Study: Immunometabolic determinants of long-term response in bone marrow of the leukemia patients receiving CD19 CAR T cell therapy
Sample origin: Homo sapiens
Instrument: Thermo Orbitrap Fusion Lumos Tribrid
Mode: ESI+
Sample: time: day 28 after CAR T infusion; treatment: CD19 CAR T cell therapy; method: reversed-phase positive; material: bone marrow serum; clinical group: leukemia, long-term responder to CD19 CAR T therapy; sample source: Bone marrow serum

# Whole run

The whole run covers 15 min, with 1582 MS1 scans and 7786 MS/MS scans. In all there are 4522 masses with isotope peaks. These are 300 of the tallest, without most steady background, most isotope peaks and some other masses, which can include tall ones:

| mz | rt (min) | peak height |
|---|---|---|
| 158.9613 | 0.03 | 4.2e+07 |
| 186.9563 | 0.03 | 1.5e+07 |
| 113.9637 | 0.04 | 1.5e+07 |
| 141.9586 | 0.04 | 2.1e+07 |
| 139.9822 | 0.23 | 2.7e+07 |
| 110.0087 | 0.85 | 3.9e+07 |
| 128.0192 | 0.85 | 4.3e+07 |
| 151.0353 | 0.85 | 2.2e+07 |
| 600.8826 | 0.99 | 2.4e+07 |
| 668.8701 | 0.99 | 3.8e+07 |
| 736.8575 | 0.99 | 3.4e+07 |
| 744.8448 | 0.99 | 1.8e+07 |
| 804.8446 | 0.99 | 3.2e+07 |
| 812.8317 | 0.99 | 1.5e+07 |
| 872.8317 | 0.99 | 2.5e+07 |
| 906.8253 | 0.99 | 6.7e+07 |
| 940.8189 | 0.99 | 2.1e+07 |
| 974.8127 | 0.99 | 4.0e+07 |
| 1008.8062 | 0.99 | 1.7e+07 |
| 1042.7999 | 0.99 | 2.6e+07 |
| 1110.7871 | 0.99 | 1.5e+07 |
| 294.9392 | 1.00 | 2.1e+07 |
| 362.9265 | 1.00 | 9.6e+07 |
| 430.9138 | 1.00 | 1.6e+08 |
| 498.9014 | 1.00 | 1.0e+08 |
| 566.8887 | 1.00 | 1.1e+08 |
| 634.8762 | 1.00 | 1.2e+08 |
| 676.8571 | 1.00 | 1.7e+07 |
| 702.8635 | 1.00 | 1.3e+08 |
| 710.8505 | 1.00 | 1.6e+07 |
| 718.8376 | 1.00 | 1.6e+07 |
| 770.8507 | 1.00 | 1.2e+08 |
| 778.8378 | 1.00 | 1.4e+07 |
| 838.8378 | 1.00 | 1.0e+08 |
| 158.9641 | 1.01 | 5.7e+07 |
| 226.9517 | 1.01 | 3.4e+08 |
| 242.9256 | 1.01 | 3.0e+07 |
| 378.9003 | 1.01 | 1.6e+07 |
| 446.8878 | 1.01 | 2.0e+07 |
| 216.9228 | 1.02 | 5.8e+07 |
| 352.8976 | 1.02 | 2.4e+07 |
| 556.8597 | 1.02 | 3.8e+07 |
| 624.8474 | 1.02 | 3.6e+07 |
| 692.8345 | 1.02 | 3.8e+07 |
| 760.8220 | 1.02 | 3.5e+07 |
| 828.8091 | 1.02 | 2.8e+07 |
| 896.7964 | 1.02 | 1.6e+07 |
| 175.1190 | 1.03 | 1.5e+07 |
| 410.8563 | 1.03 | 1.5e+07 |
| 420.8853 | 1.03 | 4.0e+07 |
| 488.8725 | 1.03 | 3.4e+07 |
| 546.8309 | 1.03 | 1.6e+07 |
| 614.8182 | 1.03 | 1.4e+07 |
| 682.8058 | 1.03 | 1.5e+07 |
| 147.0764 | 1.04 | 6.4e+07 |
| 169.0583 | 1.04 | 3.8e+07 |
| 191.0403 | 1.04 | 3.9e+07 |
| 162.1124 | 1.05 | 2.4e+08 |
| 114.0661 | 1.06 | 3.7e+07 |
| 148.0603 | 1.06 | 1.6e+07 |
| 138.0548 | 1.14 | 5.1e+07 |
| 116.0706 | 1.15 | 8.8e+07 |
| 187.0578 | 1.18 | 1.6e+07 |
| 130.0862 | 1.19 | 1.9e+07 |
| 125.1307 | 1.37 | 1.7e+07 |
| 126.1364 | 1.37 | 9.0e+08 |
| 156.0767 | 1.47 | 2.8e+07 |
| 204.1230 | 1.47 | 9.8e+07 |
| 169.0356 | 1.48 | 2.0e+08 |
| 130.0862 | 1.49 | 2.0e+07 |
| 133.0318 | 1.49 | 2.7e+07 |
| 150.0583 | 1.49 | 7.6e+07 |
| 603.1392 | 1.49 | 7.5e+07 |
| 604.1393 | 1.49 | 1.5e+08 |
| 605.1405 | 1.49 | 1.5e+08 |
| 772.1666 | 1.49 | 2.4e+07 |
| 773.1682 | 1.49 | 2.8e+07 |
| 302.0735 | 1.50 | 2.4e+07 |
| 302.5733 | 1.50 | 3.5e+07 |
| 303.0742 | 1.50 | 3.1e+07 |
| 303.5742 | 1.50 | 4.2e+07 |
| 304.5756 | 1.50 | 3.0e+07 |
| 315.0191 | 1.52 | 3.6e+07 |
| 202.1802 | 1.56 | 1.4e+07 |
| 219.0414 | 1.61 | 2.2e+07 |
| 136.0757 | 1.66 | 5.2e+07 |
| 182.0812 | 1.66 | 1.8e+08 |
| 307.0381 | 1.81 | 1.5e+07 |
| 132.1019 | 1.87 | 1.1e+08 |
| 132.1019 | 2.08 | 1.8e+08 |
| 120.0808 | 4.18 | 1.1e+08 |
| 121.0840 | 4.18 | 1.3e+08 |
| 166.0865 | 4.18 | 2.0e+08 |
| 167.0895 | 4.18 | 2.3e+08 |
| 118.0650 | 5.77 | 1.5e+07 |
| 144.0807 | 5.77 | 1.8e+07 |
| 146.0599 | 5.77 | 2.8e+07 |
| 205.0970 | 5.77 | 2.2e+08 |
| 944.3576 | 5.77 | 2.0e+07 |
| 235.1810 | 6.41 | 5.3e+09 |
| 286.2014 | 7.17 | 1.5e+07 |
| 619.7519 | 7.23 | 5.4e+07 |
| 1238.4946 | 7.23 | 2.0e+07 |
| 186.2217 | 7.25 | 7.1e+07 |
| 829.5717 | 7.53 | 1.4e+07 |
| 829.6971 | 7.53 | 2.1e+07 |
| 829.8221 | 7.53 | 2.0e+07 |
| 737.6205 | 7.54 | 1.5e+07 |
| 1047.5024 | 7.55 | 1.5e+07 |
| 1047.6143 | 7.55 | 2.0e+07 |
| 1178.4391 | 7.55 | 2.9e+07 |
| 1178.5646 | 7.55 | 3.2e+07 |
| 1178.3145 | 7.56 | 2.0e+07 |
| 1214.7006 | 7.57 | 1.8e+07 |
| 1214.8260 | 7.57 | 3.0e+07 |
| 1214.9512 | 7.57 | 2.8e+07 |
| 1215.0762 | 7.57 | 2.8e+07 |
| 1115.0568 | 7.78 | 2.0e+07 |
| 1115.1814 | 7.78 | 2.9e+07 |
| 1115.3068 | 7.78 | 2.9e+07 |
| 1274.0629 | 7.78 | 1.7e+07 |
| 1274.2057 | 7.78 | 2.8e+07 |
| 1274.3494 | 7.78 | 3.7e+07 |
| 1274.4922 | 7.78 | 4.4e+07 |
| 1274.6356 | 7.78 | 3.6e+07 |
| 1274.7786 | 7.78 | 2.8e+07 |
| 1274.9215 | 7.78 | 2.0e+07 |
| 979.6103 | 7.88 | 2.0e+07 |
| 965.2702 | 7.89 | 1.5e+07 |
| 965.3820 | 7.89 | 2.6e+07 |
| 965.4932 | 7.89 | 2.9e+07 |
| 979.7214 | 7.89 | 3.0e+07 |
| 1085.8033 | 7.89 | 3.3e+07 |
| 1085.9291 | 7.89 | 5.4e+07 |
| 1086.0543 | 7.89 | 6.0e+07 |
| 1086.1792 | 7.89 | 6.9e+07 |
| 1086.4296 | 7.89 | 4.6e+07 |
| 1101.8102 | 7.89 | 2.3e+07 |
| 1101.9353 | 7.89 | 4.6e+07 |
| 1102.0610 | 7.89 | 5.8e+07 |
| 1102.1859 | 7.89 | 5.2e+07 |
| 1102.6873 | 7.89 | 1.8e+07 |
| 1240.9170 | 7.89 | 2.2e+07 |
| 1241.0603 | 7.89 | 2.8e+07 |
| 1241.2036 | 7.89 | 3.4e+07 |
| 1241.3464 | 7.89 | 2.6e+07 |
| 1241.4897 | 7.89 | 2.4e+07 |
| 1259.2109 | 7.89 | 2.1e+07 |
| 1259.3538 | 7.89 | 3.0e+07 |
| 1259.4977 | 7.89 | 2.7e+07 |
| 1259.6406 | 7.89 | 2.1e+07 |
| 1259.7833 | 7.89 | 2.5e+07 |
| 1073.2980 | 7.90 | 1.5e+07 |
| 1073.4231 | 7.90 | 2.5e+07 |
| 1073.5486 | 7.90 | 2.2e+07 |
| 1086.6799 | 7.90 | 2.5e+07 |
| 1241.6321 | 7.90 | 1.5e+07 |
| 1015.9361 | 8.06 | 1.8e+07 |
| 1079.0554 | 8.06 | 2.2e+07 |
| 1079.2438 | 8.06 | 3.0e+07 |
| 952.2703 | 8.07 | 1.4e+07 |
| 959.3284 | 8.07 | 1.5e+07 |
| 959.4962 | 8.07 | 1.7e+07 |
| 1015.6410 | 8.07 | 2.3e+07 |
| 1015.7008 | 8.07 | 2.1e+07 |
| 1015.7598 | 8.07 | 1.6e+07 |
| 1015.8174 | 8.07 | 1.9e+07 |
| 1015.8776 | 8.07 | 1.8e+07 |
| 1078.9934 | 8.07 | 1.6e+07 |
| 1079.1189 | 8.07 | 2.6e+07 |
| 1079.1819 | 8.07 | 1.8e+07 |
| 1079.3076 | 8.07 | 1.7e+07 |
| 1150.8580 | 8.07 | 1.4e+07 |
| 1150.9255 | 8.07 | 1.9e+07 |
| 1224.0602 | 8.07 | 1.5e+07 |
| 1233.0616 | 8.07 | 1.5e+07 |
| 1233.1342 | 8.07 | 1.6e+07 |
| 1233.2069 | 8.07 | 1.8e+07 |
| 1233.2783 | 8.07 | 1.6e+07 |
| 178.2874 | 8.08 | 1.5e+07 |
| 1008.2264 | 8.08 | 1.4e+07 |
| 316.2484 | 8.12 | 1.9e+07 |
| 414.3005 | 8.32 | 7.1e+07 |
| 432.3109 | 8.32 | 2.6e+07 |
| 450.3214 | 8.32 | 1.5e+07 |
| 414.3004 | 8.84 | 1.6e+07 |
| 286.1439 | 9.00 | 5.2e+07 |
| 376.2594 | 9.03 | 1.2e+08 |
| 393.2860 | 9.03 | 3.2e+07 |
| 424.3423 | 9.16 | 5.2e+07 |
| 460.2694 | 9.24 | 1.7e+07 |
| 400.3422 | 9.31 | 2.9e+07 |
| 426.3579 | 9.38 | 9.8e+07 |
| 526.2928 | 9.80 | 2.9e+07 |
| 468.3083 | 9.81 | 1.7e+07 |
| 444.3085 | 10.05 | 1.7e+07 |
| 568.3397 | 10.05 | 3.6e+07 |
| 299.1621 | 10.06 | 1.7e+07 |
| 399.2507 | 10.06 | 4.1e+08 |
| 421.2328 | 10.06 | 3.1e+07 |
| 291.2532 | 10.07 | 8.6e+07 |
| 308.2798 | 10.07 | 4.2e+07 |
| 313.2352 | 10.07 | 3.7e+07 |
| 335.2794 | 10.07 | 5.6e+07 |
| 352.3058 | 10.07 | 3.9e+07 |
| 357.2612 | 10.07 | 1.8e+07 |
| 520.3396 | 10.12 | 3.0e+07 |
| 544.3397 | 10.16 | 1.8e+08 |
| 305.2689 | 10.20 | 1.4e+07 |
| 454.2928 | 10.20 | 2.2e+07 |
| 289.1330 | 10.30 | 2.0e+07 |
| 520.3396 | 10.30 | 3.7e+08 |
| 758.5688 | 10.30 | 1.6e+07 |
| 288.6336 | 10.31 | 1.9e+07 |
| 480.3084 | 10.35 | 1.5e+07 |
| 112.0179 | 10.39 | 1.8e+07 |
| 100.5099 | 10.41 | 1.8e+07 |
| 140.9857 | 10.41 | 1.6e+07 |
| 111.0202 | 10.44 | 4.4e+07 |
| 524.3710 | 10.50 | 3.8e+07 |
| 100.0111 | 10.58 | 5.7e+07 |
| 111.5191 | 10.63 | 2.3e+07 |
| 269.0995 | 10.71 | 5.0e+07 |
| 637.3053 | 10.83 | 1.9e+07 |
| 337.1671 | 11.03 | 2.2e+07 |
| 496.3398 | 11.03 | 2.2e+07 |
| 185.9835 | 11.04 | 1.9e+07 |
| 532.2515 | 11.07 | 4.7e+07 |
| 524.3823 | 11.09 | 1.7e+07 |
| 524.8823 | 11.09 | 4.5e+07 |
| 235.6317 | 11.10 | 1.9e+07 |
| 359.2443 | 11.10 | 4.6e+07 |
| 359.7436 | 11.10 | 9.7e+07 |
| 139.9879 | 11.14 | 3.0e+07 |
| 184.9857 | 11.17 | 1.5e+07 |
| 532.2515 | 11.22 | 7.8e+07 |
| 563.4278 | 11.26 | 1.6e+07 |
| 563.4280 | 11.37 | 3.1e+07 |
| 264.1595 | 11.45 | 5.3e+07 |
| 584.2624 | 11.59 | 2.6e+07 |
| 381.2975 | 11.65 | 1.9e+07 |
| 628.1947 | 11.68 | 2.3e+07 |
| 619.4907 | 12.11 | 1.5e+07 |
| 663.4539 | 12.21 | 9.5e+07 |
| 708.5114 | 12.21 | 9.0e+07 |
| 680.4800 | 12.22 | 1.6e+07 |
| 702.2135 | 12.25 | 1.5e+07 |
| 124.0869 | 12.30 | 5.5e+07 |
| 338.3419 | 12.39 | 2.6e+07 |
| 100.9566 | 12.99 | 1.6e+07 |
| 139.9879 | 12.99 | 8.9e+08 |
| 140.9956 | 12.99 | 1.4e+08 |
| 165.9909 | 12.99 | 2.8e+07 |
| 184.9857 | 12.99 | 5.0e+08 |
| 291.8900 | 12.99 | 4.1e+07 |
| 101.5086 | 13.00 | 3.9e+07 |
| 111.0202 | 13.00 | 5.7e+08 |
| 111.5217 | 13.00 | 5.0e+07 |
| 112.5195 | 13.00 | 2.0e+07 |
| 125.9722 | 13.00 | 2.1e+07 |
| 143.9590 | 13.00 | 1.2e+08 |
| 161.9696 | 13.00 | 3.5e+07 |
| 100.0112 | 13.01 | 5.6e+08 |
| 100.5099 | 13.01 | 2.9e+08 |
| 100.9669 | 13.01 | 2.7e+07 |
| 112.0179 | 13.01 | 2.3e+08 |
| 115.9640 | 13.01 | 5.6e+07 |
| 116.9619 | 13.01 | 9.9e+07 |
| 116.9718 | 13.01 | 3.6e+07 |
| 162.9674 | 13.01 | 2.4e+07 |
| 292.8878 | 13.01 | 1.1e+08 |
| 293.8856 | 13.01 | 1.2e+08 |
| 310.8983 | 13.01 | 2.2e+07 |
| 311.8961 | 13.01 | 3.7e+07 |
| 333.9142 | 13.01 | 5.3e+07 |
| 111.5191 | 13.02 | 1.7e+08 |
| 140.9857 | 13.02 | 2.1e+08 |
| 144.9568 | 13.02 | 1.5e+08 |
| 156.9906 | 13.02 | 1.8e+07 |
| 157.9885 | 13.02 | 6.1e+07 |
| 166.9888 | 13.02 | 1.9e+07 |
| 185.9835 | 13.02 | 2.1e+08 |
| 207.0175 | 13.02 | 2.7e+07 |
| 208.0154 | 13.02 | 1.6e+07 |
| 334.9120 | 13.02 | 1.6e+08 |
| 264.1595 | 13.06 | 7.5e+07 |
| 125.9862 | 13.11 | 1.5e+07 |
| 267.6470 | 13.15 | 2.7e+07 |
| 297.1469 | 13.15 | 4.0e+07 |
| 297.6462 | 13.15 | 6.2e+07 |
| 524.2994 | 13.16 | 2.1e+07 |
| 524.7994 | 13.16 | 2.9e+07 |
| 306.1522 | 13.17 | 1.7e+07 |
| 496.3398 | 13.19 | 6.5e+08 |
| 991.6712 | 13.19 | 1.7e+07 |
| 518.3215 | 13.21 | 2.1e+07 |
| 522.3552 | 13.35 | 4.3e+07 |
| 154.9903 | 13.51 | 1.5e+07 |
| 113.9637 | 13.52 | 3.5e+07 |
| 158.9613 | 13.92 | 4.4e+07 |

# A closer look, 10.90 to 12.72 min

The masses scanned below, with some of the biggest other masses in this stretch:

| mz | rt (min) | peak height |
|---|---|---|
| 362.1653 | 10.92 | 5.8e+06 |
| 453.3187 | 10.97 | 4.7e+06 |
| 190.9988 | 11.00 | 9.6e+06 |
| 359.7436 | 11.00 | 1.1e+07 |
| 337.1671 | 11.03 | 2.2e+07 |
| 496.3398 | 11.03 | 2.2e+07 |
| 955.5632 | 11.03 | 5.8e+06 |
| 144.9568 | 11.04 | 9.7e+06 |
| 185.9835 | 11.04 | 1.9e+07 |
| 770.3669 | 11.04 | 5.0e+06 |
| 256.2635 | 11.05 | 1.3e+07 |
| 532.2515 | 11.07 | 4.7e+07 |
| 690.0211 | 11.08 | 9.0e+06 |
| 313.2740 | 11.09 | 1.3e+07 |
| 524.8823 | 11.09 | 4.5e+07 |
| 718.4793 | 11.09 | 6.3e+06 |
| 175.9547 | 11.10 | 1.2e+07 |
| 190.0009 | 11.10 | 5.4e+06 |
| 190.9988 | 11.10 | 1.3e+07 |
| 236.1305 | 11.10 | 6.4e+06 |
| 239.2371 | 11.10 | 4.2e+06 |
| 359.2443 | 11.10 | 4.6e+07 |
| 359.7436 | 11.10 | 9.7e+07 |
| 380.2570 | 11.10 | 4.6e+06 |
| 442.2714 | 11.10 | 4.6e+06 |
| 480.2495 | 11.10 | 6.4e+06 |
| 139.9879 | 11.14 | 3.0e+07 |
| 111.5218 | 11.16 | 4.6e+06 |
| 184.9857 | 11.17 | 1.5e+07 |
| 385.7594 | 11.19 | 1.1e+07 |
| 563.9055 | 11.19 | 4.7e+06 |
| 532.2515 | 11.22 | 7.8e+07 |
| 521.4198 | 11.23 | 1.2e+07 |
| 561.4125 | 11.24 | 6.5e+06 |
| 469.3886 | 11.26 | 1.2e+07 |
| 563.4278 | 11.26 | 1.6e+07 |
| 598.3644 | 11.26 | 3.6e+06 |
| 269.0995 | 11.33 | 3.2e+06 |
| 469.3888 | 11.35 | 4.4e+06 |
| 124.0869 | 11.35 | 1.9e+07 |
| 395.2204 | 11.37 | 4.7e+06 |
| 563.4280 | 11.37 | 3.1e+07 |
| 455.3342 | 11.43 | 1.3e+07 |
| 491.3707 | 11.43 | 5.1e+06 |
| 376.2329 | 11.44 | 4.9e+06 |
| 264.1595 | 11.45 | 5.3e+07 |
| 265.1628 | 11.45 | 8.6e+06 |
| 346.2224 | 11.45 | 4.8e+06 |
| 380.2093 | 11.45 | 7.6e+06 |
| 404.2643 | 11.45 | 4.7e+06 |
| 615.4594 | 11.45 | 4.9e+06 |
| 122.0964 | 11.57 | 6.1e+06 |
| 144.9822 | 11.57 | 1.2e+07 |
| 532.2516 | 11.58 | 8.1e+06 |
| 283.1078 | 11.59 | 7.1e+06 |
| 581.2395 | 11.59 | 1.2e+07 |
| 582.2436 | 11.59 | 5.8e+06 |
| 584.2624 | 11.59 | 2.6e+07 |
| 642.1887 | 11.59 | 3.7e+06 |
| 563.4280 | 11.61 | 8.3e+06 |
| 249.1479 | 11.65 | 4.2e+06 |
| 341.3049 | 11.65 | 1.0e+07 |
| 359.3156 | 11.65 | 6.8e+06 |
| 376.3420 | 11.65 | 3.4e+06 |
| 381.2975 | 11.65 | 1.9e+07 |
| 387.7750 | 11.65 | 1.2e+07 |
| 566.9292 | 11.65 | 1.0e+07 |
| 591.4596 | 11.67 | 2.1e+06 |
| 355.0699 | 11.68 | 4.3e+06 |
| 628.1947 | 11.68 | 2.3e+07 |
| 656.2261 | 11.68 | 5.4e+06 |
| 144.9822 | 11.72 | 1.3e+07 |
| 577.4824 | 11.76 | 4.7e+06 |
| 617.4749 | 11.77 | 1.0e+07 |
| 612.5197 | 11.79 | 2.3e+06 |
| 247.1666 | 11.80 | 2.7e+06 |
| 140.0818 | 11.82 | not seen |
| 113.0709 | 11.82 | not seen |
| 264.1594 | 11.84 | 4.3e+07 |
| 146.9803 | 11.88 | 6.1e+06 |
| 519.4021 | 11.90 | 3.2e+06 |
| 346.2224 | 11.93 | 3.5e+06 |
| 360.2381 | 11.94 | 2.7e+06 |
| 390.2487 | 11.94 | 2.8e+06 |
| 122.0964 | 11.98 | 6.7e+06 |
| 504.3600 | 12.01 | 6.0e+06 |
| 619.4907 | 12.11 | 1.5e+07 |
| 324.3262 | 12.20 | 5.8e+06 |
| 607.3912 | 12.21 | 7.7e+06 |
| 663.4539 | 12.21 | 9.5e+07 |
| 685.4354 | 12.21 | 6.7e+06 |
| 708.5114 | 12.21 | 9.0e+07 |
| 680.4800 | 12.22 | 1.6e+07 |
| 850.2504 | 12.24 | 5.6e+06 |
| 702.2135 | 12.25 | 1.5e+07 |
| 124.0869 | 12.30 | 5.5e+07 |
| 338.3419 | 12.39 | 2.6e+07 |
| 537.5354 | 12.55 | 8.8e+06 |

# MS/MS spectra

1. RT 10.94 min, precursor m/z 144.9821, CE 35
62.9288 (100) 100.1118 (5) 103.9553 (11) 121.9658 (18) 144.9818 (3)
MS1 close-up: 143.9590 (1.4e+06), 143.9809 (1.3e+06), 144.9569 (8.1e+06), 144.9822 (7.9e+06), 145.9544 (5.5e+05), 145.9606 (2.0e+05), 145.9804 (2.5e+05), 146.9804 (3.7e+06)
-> Reads as inorganic or metal-containing ion. The spectrum may be mixed.

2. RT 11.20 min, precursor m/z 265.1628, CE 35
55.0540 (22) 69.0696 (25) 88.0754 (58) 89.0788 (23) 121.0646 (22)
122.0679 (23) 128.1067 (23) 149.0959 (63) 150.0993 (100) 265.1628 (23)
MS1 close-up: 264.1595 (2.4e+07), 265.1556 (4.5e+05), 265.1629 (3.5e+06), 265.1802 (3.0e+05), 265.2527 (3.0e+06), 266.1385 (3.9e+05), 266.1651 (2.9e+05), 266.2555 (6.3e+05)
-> Ion C15H22NO3+, likely [M+H]+ of C15H21NO3; structure open. What was isolated is the M+1 isotope of that ion. The spectrum may be mixed.

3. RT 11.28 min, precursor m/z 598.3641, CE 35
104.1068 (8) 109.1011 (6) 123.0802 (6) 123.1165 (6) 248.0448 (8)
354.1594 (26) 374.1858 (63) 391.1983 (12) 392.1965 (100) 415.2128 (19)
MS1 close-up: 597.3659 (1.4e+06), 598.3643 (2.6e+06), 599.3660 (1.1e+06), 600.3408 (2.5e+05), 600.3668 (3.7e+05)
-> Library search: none. Candidate ion formulas, none certain: C37H48N3O4+ 0.43. Low-mass fragments fit 123.1165 C9H15+, 123.0802 C8H11O+, 109.1011 C8H13+, 104.1068 C5H14NO+.

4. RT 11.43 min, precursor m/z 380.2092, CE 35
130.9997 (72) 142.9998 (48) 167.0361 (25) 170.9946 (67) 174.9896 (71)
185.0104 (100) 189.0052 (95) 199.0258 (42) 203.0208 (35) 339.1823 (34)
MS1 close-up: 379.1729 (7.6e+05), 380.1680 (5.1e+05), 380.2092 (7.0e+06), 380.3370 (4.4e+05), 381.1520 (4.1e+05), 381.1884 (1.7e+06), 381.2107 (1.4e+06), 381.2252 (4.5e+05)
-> Reads as metal adduct ion.

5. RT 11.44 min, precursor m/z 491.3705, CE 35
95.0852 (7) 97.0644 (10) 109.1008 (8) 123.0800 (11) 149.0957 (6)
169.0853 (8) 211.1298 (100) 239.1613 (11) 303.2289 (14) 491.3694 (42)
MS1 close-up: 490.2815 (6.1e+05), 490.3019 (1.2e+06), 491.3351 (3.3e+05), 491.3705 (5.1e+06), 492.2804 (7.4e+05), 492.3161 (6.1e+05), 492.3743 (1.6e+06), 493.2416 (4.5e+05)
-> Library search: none. Candidate ion formulas, none certain: C28H52NaO5+ 0.17. Low-mass fragments fit 169.0853 C9H13O3+, 149.0957 C10H13O+, 123.0800 C8H11O+, 109.1008 C8H13+, 97.0644 C6H9O+, 95.0852 C7H11+.

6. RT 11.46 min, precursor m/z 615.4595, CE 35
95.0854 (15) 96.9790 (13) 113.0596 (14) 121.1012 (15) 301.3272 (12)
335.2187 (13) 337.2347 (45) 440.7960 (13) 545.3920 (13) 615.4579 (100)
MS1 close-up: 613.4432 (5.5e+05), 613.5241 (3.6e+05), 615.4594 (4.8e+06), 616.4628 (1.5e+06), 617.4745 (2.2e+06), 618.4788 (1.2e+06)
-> Tentative composition C36H64NaO6+.
Peaks:
  95.0854: C7H11+
  113.0596: C6H9O2+
  121.1012: C9H13+
  335.2187: C18H32NaO4+
  337.2347: C18H34NaO4+
  615.4579: C36H64NaO6+ (precursor)

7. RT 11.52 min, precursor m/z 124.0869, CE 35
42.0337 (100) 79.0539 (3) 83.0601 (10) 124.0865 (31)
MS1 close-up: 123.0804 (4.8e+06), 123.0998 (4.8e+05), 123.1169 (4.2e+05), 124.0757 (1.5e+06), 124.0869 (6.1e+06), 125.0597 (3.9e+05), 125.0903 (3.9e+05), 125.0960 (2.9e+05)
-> [M+H]+ of C6H9N3; best candidate, uncertain: 3,3'-Iminobispropanenitrile, N#CCCNCCC#N.
Peaks:
  42.0337: C2H4N+ loss of C4H6N2
  83.0601: C4H7N2+ loss of C2H3N
  124.0865: C6H10N3+ (precursor)
Possible structures for C6H9N3 [M+H]+ (probability):
  3,3'-Iminobispropanenitrile, N#CCCNCCC#N: 0.58
  none of these: 0.42

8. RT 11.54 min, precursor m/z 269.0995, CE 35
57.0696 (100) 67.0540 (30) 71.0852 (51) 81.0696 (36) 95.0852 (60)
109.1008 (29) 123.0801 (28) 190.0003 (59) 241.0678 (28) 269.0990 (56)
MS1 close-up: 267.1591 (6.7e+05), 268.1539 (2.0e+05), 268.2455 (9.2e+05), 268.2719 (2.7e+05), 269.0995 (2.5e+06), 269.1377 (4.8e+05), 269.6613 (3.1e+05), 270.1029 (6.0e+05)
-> [M+H]+ of C17H16OS; best candidate, uncertain: 2,4-Diethyl-thioxanthen-9-one, CCc1cc(CC)c2sc3ccccc3c(=O)c2c1. This scan alone may not settle the call.
Peaks:
  57.0696: C4H9+
  67.0540: C5H7+
  71.0852: C5H11+ loss of C12H6OS
  81.0696: C6H9+ loss of C11H8OS
  95.0852: C7H11+ loss of C10H6OS
  123.0801: C8H11O+ loss of C9H6S
  241.0678: C15H13OS+ loss of C2H4
  269.0990: C17H17OS+ (precursor)
Possible structures for C17H16OS [M+H]+ (probability):
  2,4-Diethyl-thioxanthen-9-one, CCc1cc(CC)c2sc3ccccc3c(=O)c2c1: 0.70
  none of these: 0.30

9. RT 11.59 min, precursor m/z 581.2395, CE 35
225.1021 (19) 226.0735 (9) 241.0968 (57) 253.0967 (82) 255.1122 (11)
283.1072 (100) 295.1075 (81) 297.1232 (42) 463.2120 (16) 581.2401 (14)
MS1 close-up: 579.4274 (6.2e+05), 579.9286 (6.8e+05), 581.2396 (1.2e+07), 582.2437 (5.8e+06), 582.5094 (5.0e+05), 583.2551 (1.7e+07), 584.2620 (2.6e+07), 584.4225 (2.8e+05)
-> Ion C33H33N4O6+, likely [M+H]+ of C33H32N4O6; structure open.
Peaks:
  225.1021: C14H13N2O+
  241.0968: C14H13N2O2+
  253.0967: C15H13N2O2+
  255.1122: C15H15N2O2+
  283.1072: C16H15N2O3+
  295.1075: C17H15N2O3+
  297.1232: C17H17N2O3+
  463.2120: C29H27N4O2+ loss of C4H6O4
  581.2401: C33H33N4O6+ (precursor)
Possible structures for C33H32N4O6 [M+H]+ (probability):
  C#CC1=C(C)C(=O)NC1=Cc1[nH]c(C=C2N=C(C=C3NC(=O)C(C=C)=C3C)C(C)=C2CCC(=O)O)c(CCC(=O)O)c1C (in silico): 0.07
  C=CC1=C(C)C(=Cc2[nH]c(C=C3NC(=O)C(C=CC(=O)O)=C3C)c(C)c2C=C)N=C1C=C1NC(=O)C(CCC(=O)O)=C1C (in silico): 0.03
  none of these: 0.90

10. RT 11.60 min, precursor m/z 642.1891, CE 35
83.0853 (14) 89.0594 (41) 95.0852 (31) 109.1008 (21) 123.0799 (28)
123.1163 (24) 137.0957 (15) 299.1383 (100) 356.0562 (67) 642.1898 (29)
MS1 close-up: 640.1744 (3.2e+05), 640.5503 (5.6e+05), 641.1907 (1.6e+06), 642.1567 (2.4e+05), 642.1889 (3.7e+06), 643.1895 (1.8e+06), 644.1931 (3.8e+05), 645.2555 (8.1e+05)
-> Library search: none. No formula scored well. Low-mass fragments fit 137.0957 C9H13O+, 123.1163 C9H15+, 123.0799 C8H11O+, 109.1008 C8H13+, 95.0852 C7H11+, 89.0594 C4H9O2+, 83.0853 C6H11+. Possible markers: 89.0594 (polyethylene glycol unit).

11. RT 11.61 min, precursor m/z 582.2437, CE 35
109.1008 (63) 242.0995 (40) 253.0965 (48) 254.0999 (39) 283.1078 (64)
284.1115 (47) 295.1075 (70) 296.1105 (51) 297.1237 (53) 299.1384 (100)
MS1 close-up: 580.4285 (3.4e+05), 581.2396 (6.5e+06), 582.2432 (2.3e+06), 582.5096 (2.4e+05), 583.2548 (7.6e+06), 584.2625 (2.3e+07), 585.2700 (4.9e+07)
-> Tentative composition C33H33N4O6+. What was isolated is the M+1 isotope of that ion.

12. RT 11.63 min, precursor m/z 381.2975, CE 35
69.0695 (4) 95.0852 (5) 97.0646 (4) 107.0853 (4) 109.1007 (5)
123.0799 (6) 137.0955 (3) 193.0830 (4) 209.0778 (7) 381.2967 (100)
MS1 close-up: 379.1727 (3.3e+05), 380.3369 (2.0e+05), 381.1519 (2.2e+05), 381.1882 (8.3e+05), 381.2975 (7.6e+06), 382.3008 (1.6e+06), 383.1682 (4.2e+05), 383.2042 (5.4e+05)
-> Ion formula C21H42NaO4+; adduct and structure open. Another ion of the same compound would help confirm this.
Peaks:
  69.0695: C5H9+
  95.0852: C7H11+
  97.0646: C6H9O+
  107.0853: C8H11+
  109.1007: C8H13+
  123.0799: C8H11O+
  137.0955: C9H13O+
  381.2967: C21H42NaO4+ (precursor)

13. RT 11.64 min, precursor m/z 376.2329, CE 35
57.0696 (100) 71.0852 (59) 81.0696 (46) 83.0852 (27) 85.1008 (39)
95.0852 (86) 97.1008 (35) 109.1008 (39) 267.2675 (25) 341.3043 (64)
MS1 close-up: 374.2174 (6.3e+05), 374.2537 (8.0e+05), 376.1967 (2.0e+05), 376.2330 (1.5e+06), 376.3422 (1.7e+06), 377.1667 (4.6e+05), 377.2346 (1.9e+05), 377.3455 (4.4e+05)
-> Ion C18H34NO7+, likely [M+NH4]+ of C18H30O7; structure open. This scan alone may not settle the call. The spectrum may be mixed.
Peaks:
  57.0696: C4H9+
  71.0852: C5H11+
  81.0696: C6H9+
  83.0852: C6H11+
  85.1008: C6H13+
  95.0852: C7H11+
  97.1008: C7H13+
  109.1008: C8H13+

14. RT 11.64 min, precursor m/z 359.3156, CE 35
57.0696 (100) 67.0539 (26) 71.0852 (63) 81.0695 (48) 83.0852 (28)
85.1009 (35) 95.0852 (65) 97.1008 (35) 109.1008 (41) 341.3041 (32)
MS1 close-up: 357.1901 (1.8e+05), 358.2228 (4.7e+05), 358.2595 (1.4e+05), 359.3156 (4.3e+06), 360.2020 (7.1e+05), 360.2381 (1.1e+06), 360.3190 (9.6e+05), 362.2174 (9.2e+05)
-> Comes out with scan 12, and the two masses fit one molecule, C21H42O4, as [M+Na]+ there and [M+H]+ here. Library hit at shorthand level: MG 18:0 | C21H42O4 | [M+H]+.
Peaks:
  57.0696: C4H9+
  67.0539: C5H7+
  71.0852: C5H11+
  81.0695: C6H9+
  83.0852: C6H11+
  85.1009: C6H13+
  95.0852: C7H11+
  97.1008: C7H13+
  109.1008: C8H13+
  341.3041: C21H41O3+ loss of H2O

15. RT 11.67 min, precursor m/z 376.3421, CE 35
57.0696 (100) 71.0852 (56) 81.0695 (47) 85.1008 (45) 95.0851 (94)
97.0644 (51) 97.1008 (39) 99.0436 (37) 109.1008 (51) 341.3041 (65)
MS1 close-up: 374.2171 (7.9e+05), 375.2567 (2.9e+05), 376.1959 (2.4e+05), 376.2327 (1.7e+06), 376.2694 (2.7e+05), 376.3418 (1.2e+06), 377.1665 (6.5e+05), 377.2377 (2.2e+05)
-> Appears at about the same time as scan 14, and the two masses fit one molecule, C21H42O4, as [M+H]+ there and [M+NH4]+ here. Likely the lipid MG 18:0 (C21H42O4, [M+NH4]+). The spectrum may be mixed.
Peaks:
  57.0696: C4H9+
  71.0852: C5H11+
  81.0695: C6H9+
  85.1008: C6H13+
  95.0851: C7H11+
  97.0644: C6H9O+
  97.1008: C7H13+
  99.0436: C5H7O2+
  109.1008: C8H13+
  341.3041: C21H41O3+ loss of H2O + NH3

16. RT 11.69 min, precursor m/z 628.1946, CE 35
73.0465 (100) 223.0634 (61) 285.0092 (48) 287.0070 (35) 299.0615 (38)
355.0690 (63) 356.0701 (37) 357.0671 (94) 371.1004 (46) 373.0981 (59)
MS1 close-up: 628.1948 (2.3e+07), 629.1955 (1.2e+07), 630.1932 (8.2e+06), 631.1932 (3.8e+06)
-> Reads as siloxane background ion.

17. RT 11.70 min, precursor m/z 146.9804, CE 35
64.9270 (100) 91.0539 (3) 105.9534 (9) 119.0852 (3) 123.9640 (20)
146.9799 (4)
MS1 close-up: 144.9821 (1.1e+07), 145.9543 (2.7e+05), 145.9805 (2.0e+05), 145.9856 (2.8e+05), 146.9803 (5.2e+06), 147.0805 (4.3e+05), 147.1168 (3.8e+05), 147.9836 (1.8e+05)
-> Reads as inorganic or metal-containing ion. This scan alone may not settle the call.

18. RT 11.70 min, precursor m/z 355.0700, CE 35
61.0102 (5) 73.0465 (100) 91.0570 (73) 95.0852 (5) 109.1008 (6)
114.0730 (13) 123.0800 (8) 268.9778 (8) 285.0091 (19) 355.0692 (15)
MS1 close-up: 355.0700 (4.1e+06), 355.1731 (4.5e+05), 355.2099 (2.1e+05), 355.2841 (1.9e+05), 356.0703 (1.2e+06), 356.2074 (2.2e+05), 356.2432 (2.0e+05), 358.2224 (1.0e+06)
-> Reads as siloxane background ion.

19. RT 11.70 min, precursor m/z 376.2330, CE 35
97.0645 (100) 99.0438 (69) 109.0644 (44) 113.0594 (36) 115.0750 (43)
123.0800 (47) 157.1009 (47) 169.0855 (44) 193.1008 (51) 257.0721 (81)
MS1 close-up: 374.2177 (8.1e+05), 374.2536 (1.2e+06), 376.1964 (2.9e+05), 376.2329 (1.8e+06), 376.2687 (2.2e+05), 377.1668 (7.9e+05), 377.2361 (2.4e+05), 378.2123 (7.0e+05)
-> Ion C18H34NO7+, likely [M+NH4]+ of C18H30O7; structure open.
Peaks:
  97.0645: C6H9O+
  99.0438: C5H7O2+
  109.0644: C7H9O+
  113.0594: C6H9O2+
  115.0750: C6H11O2+
  123.0800: C8H11O+
  157.1009: C12H13+
  169.0855: C9H13O3+
  193.1008: C15H13+

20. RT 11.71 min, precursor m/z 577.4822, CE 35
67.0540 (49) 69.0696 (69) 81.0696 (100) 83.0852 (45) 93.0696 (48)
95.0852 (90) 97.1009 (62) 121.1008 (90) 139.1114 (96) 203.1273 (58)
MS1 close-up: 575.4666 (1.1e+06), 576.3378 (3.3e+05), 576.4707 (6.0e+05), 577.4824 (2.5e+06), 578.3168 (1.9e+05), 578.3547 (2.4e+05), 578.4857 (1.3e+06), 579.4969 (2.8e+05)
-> A weak lead: FA 36:3;O4, C36H66O6, [M+H-H2O]+.
Peaks:
  67.0540: C5H7+
  69.0696: C5H9+
  81.0696: C6H9+
  83.0852: C6H11+
  93.0696: C7H9+
  95.0852: C7H11+
  97.1009: C7H13+
  121.1008: C9H13+
  139.1114: C9H15O+
  203.1273: C10H19O4+

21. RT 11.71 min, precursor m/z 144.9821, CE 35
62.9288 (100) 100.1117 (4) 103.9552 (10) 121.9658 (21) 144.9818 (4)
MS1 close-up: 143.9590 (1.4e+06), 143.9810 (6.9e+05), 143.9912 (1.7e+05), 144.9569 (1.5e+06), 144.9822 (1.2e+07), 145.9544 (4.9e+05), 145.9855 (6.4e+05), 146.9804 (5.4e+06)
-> Reads as inorganic or metal-containing ion.

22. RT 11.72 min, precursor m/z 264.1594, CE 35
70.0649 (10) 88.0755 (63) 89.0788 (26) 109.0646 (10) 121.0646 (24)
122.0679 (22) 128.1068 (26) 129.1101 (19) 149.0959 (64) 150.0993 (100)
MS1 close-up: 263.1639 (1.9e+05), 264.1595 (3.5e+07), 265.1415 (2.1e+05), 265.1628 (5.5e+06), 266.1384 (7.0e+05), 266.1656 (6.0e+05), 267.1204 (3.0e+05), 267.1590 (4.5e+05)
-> Ion C15H22NO3+, likely [M+H]+ of C15H21NO3; structure open.
Peaks:
  70.0649: C4H8N+ loss of C11H14O3
  88.0755: C4H10NO+ loss of C11H12O2
  109.0646: C7H9O+ loss of C8H13NO2
  121.0646: C8H9O+ loss of C7H13NO2
  128.1068: C7H14NO+ loss of C8H8O2
  149.0959: C10H13O+ loss of C5H9NO2
Possible structures for C15H21NO3 [M+H]+ (probability):
  1-(4-methoxyphenyl)-2-methyl-2-morpholin-4-ylpropan-1-one, COc1ccc(C(=O)C(C)(C)N2CCOCC2)cc1: 0.27
  1-(3-methoxyphenyl)-2-methyl-2-morpholin-4-ylpropan-1-one, COc1cccc(C(=O)C(C)(C)N2CCOCC2)c1: 0.05
  2-(4-methoxyphenyl)-2-methyl-1-morpholin-4-ylpropan-1-one, COc1ccc(C(C)(C)C(=O)N2CCOCC2)cc1: 0.04
  none of these: 0.64

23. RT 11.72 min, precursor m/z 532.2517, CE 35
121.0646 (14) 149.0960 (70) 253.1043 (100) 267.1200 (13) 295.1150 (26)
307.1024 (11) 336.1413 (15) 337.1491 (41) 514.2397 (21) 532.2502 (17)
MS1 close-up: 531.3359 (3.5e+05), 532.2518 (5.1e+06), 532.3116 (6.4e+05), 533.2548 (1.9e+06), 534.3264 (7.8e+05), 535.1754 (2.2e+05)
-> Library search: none. Candidate ion formulas, none certain: C26H39NNaO9+ 0.82. Top candidate: [M+Na]+ of C26H39NO9. Assuming C26H39NNaO9+: assigned product ions: 514.2397 C26H37NNaO8+, 337.1491 C14H25O9+, 336.1413 C15H23NNaO6+, 307.1024 C12H19O9+, 295.1150 C13H20NaO6+, 267.1200 C12H20NaO5+, 253.1043 C11H18NaO5+, 149.0960 C10H13O+, 121.0646 C8H9O+. Precursor loses H2O to 514.2397.

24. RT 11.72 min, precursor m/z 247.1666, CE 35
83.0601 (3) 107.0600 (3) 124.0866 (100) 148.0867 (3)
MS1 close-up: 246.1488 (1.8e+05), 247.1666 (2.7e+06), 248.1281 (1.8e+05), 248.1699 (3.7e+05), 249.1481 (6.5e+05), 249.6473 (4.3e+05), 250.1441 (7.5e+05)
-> Tentative composition C12H19N6+.
Peaks:
  124.0866: C6H10N3+ loss of C6H9N3

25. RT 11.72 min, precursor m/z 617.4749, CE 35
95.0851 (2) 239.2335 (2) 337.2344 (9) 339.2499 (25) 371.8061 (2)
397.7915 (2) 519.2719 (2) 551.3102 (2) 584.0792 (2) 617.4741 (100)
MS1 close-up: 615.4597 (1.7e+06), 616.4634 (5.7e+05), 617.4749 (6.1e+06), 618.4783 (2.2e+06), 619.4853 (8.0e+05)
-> Ion C36H66NaO6+, likely [M+Na]+ of C36H66O6; structure open. Another ion of the same compound would help confirm this.
Peaks:
  95.0851: C7H11+
  337.2344: C18H34NaO4+
  339.2499: C18H36NaO4+
  617.4741: C36H66NaO6+ (precursor)

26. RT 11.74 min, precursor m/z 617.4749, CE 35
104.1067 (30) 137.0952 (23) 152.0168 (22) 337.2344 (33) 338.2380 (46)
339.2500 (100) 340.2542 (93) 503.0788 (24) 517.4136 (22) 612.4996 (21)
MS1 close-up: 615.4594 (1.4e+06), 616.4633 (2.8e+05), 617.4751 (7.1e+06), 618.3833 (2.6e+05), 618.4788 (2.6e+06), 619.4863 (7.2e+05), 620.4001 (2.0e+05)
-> Ion formula C36H66NaO6+; adduct and structure open. Another ion of the same compound would help confirm this. Much of the strong signal is not assigned to this ion.

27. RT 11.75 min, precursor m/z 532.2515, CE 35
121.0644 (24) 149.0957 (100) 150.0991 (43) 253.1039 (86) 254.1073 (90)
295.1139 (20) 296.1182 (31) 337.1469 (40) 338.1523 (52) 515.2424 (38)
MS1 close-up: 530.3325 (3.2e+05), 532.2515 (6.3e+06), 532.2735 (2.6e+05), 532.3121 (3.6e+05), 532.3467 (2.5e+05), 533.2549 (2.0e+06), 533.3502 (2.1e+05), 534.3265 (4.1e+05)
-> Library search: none. No formula scored well. Low-mass fragments fit 149.0957 C10H13O+, 121.0644 C8H9O+.

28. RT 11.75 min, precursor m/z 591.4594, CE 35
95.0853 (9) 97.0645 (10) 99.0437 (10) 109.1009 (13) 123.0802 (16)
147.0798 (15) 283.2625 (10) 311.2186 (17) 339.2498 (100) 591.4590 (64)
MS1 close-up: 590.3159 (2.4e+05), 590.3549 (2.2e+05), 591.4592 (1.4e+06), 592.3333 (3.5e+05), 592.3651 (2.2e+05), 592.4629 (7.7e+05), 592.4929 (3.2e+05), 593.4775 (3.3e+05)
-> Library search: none. No formula scored well. Low-mass fragments fit 123.0802 C8H11O+, 109.1009 C8H13+, 99.0437 C5H7O2+, 97.0645 C6H9O+, 95.0853 C7H11+.

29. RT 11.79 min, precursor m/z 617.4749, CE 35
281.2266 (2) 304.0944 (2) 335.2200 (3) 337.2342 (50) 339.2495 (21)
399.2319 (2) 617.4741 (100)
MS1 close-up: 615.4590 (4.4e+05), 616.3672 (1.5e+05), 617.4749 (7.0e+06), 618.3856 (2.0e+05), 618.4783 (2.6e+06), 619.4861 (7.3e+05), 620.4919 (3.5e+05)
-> Tentative composition C36H66NaO6+.
Peaks:
  335.2200: C20H31O4+
  337.2342: C18H34NaO4+
  339.2495: C18H36NaO4+
  617.4741: C36H66NaO6+ (precursor)

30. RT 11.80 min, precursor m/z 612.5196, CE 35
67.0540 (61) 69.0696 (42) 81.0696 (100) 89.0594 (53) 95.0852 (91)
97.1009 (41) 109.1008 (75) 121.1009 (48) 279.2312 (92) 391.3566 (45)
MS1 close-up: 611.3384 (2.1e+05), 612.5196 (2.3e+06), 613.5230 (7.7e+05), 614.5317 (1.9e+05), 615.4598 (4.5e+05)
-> Elutes with scan 20, and the two masses fit one molecule, C36H66O6, as [M+H-H2O]+ there and [M+NH4]+ here. Likely the lipid FA 36:3;O4 (C36H66O6, [M+NH4]+).
Peaks:
  67.0540: C5H7+
  69.0696: C5H9+
  81.0696: C6H9+
  95.0852: C7H11+
  97.1009: C7H13+
  109.1008: C8H13+
  121.1009: C9H13+
  279.2312: C18H31O2+
  391.3566: C26H47O2+

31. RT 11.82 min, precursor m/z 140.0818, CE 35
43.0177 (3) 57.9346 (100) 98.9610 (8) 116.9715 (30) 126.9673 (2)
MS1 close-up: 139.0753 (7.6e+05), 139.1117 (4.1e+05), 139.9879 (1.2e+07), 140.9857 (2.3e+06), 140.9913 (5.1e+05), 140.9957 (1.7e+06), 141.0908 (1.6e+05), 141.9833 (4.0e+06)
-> Ion C6H10N3O+, likely [M+H]+ of C6H9N3O; structure open. Much of the strong signal is not assigned to this ion.

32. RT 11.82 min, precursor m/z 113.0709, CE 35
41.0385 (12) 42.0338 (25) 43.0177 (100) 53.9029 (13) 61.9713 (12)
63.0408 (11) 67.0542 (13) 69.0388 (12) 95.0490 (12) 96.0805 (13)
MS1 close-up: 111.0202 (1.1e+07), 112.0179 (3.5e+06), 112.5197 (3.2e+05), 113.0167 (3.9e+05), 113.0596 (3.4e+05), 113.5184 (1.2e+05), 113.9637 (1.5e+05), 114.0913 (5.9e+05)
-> Ion formula C5H9N2O+; adduct and structure open. This scan alone may not settle the call.
Peaks:
  41.0385: C3H5+ loss of C2H4N2O
  42.0338: C2H4N+ loss of C3H5NO
  43.0177: C2H3O+ loss of C3H6N2

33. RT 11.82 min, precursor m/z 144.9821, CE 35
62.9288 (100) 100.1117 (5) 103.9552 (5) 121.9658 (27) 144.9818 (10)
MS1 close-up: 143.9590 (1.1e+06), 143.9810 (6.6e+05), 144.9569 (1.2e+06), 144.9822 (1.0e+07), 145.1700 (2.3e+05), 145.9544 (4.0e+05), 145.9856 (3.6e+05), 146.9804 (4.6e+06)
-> Reads as inorganic or metal-containing ion.

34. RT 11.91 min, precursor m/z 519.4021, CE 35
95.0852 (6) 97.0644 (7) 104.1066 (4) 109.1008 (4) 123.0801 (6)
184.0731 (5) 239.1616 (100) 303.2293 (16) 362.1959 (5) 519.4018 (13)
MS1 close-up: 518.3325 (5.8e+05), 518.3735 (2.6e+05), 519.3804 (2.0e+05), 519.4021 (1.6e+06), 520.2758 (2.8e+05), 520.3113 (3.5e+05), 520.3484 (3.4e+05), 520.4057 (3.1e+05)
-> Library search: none. No formula scored well. Low-mass fragments fit 123.0801 C8H11O+, 97.0644 C6H9O+, 95.0852 C7H11+.

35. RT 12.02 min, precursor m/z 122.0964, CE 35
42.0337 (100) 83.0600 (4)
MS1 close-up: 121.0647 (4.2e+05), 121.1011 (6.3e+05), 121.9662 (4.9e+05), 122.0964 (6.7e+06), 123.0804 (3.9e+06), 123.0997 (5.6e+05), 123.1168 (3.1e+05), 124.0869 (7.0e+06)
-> Ion C8H12N+, likely [M+H]+ of C8H11N; structure open.
Peaks:
  42.0337: C2H4N+ loss of C6H8

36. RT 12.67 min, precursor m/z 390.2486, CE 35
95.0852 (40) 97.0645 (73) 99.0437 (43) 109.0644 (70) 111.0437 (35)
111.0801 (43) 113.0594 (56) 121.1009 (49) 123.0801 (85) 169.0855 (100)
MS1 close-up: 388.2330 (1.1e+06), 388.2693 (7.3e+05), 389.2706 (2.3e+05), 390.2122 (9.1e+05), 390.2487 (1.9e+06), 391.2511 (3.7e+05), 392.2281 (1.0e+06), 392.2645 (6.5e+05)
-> Tentative composition C19H36NO7+.
Peaks:
  95.0852: C7H11+
  97.0645: C6H9O+
  99.0437: C5H7O2+
  109.0644: C7H9O+
  111.0437: C6H7O2+
  111.0801: C7H11O+
  113.0594: C6H9O2+
  121.1009: C9H13+
  123.0801: C8H11O+
  169.0855: C9H13O3+

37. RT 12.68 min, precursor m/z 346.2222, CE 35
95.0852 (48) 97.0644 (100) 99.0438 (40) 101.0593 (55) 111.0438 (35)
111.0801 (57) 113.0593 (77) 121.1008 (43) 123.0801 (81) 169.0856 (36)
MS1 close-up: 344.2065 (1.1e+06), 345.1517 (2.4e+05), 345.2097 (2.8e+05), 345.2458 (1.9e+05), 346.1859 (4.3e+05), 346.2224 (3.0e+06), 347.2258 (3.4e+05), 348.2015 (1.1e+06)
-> Ion formula C17H32NO6+; adduct and structure open.
Peaks:
  95.0852: C7H11+
  97.0644: C6H9O+
  99.0438: C5H7O2+
  101.0593: C5H9O2+
  111.0438: C6H7O2+
  111.0801: C7H11O+
  113.0593: C6H9O2+
  121.1008: C9H13+
  123.0801: C8H11O+
  169.0856: C9H13O3+ loss of C8H19NO3

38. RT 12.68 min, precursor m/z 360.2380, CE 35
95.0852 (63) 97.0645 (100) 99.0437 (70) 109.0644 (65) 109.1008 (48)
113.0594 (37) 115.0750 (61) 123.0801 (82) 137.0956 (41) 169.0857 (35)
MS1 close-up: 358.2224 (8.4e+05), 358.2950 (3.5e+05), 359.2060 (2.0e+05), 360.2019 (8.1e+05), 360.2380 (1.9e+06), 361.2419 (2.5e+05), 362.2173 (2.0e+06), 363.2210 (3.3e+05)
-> Ion formula C18H34NO6+; adduct and structure open.
Peaks:
  95.0852: C7H11+
  97.0645: C6H9O+
  99.0437: C5H7O2+
  109.0644: C7H9O+
  109.1008: C8H13+
  113.0594: C6H9O2+
  115.0750: C6H11O2+
  123.0801: C8H11O+
  137.0956: C9H13O+
  169.0857: C9H13O3+ loss of C9H21NO3

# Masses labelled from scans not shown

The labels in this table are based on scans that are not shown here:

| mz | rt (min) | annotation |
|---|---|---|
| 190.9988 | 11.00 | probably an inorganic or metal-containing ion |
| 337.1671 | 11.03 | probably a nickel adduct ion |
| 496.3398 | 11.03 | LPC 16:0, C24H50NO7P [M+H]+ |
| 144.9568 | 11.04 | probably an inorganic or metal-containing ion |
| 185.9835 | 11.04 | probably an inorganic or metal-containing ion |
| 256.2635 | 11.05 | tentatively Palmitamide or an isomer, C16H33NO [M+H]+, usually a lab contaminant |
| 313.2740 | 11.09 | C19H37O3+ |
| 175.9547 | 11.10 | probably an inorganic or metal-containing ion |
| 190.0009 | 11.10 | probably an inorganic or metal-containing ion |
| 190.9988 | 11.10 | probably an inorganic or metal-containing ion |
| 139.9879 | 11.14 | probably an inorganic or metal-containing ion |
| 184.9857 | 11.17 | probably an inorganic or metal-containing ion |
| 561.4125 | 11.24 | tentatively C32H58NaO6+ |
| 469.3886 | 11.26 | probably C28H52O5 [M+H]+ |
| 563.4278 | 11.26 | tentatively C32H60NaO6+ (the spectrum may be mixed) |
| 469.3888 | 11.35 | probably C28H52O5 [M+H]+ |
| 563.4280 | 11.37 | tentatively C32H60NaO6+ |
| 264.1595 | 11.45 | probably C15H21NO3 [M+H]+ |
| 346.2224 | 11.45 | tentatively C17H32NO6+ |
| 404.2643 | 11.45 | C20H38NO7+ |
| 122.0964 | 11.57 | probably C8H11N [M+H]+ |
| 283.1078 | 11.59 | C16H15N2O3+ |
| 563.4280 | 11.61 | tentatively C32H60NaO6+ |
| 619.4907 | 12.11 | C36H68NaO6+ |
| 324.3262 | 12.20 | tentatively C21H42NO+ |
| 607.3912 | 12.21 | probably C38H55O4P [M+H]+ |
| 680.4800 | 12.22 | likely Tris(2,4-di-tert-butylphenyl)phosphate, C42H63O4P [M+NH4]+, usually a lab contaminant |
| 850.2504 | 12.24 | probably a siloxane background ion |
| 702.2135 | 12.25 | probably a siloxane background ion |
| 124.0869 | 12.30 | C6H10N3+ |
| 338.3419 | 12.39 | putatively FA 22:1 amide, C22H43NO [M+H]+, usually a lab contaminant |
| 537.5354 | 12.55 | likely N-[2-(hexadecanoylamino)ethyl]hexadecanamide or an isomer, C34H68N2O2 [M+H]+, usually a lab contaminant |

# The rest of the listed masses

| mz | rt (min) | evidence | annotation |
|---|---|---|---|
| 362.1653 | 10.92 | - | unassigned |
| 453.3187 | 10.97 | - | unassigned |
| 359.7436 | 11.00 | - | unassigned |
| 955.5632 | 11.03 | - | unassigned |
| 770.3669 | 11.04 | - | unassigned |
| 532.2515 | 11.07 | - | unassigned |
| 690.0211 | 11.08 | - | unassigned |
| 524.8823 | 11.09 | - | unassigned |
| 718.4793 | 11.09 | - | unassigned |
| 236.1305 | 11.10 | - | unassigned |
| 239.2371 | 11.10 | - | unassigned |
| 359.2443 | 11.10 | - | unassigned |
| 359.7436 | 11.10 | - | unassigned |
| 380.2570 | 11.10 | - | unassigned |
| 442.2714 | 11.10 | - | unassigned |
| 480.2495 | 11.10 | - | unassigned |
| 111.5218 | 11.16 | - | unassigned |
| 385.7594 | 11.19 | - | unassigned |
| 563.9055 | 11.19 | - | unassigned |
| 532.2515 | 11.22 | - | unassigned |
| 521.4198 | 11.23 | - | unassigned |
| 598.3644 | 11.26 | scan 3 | unassigned |
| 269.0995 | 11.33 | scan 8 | tentatively 2,4-Diethyl-thioxanthen-9-one, C17H16OS [M+H]+, usually a lab contaminant |
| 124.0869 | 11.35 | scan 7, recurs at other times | tentatively 3,3'-Iminobispropanenitrile, C6H9N3 [M+H]+ (perhaps background, or a peak's tail) |
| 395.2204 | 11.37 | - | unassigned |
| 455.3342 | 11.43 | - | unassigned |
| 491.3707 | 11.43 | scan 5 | unassigned |
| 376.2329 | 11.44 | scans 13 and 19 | probably C18H30O7 [M+NH4]+ (the spectrum may be mixed) |
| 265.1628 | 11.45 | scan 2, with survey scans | probably an isotope peak of 264.1595 |
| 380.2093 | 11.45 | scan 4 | probably a metal adduct ion |
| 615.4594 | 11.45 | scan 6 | tentatively C36H64NaO6+ |
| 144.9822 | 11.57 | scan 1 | probably an inorganic or metal-containing ion |
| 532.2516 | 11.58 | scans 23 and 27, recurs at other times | unassigned (perhaps background, or a peak's tail) |
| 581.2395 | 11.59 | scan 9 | probably C33H32N4O6 [M+H]+ |
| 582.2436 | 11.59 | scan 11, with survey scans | probably an isotope peak of 581.2395 |
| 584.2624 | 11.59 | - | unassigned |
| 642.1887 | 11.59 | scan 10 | unassigned |
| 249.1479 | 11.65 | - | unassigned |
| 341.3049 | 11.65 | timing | probably [M+H-H2O]+ of the molecule that gives 359.3156 (putatively MG 18:0) |
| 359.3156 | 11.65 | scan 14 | putatively MG 18:0, C21H42O4 [M+H]+ |
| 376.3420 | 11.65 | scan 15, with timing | probably [M+NH4]+ of the molecule that gives 359.3156 (putatively MG 18:0) |
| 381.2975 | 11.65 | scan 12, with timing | probably [M+Na]+ of the molecule that gives 359.3156 (putatively MG 18:0) |
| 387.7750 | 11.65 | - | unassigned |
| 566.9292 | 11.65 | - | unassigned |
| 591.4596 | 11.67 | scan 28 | unassigned |
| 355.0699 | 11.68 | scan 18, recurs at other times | probably a siloxane background ion (perhaps background, or a peak's tail) |
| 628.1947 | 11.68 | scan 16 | probably a siloxane background ion |
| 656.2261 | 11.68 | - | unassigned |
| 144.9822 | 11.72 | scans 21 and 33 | probably an inorganic or metal-containing ion |
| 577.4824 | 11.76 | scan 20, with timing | probably [M+H-H2O]+ of the molecule that gives 612.5197 (likely FA 36:3;O4) |
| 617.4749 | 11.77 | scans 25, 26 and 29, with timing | probably [M+Na]+ of the molecule that gives 612.5197 (likely FA 36:3;O4) |
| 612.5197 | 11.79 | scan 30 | likely FA 36:3;O4, C36H66O6 [M+NH4]+ |
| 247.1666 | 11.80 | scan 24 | tentatively C12H19N6+ |
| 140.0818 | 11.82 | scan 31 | probably C6H9N3O [M+H]+ (the spectrum may be mixed) (not in the survey scan, so doubtful) |
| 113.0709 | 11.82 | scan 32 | probably C5H9N2O+ (not in the survey scan, so doubtful) |
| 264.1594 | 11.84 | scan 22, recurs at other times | probably C15H21NO3 [M+H]+ (perhaps background, or a peak's tail) |
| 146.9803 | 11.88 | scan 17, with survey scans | probably an isotope peak of 144.9822 |
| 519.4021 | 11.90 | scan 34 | unassigned |
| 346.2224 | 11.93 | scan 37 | C17H32NO6+ |
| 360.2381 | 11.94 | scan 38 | C18H34NO6+ |
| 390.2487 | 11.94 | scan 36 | tentatively C19H36NO7+ |
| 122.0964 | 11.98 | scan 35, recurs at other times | probably C8H11N [M+H]+ (perhaps background, or a peak's tail) |
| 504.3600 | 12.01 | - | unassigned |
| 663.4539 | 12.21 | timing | probably [M+H]+ of the molecule that gives 680.4800 (likely Tris(2,4-di-tert-butylphenyl)phosphate), usually a lab contaminant |
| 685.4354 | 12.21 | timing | probably [M+Na]+ of the molecule that gives 680.4800 (likely Tris(2,4-di-tert-butylphenyl)phosphate), usually a lab contaminant |
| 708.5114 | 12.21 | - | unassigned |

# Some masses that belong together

- At 11.65 min, 4 masses probably come from one molecule, putatively MG 18:0 (C21H42O4): 359.3156 [M+H]+, 381.2975 [M+Na]+, 376.3420 [M+NH4]+ and 341.3049 [M+H-H2O]+.
- At 11.79 min, 3 masses probably come from one molecule, likely FA 36:3;O4 (C36H66O6): 612.5197 [M+NH4]+, 617.4749 [M+Na]+ and 577.4824 [M+H-H2O]+.
- At 12.22 min, 3 masses probably come from one molecule, likely Tris(2,4-di-tert-butylphenyl)phosphate (C42H63O4P), usually a lab contaminant: 680.4800 [M+NH4]+, 663.4539 [M+H]+ and 685.4354 [M+Na]+.